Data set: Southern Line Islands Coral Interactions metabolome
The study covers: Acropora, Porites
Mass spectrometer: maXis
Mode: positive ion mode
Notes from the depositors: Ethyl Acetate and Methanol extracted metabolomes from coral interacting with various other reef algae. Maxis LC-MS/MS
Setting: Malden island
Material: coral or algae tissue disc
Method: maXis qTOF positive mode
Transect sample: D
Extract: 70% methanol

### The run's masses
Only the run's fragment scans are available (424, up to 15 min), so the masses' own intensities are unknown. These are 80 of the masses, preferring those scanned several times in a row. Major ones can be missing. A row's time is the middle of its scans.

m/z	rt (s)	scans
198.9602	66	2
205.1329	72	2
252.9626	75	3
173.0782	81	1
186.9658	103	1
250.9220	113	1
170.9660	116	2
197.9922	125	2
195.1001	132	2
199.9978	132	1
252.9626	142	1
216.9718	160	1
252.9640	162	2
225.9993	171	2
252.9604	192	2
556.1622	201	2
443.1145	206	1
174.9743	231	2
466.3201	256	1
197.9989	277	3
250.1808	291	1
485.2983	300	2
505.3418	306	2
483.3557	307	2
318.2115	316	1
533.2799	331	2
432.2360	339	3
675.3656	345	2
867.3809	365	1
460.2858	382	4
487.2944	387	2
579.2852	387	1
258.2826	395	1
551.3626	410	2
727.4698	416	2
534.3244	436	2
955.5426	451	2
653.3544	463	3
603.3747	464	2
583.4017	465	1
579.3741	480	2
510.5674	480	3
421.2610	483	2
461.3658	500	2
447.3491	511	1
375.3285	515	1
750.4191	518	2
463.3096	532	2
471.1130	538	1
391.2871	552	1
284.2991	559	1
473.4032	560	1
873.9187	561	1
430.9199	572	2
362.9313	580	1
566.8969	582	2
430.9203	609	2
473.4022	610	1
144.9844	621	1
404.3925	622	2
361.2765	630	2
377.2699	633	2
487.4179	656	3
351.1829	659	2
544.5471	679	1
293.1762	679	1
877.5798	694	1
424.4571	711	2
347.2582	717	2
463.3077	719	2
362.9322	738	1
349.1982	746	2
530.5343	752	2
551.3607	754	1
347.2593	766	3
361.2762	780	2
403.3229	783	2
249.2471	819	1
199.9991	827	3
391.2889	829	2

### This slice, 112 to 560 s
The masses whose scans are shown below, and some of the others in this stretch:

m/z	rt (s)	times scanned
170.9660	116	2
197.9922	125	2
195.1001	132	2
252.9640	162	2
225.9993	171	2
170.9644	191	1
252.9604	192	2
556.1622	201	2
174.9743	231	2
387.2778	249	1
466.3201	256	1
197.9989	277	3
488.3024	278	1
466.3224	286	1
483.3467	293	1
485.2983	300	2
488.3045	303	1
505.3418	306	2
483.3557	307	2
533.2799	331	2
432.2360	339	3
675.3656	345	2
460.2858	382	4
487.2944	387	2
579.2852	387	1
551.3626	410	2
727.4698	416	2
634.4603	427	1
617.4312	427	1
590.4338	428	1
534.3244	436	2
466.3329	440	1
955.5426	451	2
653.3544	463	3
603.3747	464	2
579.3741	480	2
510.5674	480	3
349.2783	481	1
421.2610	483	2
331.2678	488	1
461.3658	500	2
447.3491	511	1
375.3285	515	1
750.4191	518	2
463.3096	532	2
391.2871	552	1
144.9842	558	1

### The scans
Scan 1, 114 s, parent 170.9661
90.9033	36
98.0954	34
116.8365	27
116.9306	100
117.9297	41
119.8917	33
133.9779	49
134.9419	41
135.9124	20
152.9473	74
Reads as inorganic or metal-containing ion. A better scan would help confirm this. (p = 0.70)

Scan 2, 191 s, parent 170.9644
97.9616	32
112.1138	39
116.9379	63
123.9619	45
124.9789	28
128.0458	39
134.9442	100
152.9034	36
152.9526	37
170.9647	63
Reads as inorganic or metal-containing ion. A better scan would help confirm this. (p = 0.73)

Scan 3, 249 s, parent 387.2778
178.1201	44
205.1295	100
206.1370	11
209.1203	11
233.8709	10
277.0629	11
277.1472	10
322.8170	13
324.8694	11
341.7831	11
Tentative composition C20H36N4NaO2+. A better scan would help confirm this. (p = 0.86)

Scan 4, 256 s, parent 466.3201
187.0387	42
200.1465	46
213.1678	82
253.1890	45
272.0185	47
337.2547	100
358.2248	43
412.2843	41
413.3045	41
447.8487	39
Tentative composition C26H44NO6+. A better scan would help confirm this. Some main peaks are unassigned, so the spectrum may be mixed.

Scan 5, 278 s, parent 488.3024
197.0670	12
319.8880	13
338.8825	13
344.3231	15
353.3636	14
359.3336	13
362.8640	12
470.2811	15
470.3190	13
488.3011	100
Tentative composition C26H43NNaO6+. Another ion of the same compound would help confirm this. Some main peaks are unassigned, so the spectrum may be mixed.

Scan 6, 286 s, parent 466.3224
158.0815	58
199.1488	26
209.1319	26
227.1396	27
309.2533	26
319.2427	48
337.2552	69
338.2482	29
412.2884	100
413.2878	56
Tentative composition C26H44NO6+. (p = 0.89)

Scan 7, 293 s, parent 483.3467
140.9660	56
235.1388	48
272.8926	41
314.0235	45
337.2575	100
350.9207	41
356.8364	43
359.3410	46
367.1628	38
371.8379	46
Tentative composition C26H47N2O6+. A better scan would help confirm this. Some main peaks are unassigned, so the spectrum may be mixed.

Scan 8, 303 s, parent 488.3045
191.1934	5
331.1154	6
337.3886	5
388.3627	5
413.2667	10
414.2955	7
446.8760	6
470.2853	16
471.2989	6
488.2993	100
Tentative composition C26H43NNaO6+. A better scan would help confirm this.

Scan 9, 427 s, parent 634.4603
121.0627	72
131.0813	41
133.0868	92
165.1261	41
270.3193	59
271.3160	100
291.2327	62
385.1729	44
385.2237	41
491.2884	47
Tentative composition C33H64NO10+. A better scan would help confirm this. Some main peaks are unassigned, so the spectrum may be mixed.

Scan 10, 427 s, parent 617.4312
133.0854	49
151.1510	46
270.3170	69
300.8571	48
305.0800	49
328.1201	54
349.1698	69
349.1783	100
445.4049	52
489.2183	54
Tentative composition C33H61O10+. Another ion of the same compound would help confirm this. Some main peaks are unassigned, so the spectrum may be mixed.

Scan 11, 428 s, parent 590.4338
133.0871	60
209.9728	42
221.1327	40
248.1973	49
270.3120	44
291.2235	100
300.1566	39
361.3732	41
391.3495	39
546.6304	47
Tentative composition C31H60NO9+. A better scan would help confirm this.

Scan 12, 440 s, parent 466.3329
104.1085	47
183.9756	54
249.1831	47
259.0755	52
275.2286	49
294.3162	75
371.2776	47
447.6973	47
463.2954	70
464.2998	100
Tentative composition C23H49NO6P+. A better scan would help confirm this. Some main peaks are unassigned, so the spectrum may be mixed.

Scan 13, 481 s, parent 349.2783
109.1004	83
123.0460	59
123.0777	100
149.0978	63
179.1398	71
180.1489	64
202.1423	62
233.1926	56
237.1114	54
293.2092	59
Tentative composition C22H37O3+. A better scan would help confirm this. Some main peaks are unassigned, so the spectrum may be mixed.

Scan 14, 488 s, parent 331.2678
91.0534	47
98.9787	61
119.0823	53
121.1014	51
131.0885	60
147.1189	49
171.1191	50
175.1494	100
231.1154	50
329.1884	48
Tentative composition C22H35O2+. A better scan would help confirm this. Some main peaks are unassigned, so the spectrum may be mixed.

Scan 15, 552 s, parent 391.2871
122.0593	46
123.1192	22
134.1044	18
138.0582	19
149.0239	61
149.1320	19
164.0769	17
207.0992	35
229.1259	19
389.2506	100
Tentative composition C24H39O4+. A better scan would help confirm this. Some main peaks are unassigned, so the spectrum may be mixed.

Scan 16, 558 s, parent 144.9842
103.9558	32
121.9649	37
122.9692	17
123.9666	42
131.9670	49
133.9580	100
Reads as inorganic or metal-containing ion. (p = 0.80)

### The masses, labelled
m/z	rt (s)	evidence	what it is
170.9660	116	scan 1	probably an inorganic or metal-containing ion
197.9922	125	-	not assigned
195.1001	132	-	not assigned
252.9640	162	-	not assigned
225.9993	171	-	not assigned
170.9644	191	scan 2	probably an inorganic or metal-containing ion
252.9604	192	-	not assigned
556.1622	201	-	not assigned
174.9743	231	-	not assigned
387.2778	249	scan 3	tentatively C20H36N4NaO2+
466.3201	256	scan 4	tentatively C26H44NO6+ (the spectrum may be mixed)
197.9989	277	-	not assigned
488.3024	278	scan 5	tentatively C26H43NNaO6+ (the spectrum may be mixed)
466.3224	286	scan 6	tentatively C26H44NO6+
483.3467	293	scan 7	tentatively C26H47N2O6+ (the spectrum may be mixed)
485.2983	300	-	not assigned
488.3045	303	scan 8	tentatively C26H43NNaO6+
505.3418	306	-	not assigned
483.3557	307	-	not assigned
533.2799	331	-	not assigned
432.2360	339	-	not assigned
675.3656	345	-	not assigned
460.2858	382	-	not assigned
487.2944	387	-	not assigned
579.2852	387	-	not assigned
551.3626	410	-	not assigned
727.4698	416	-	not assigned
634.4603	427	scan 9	tentatively C33H64NO10+ (the spectrum may be mixed)
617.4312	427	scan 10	tentatively C33H61O10+ (the spectrum may be mixed)
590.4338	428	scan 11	tentatively C31H60NO9+
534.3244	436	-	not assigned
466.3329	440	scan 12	tentatively C23H49NO6P+ (the spectrum may be mixed)
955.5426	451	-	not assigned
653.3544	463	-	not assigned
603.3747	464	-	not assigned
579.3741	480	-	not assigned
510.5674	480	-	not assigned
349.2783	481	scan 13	tentatively C22H37O3+ (the spectrum may be mixed)
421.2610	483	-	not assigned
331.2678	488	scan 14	tentatively C22H35O2+ (the spectrum may be mixed)
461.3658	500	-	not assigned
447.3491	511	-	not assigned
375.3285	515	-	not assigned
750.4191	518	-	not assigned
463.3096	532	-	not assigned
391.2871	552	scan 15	tentatively C24H39O4+ (the spectrum may be mixed)
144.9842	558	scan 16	probably an inorganic or metal-containing ion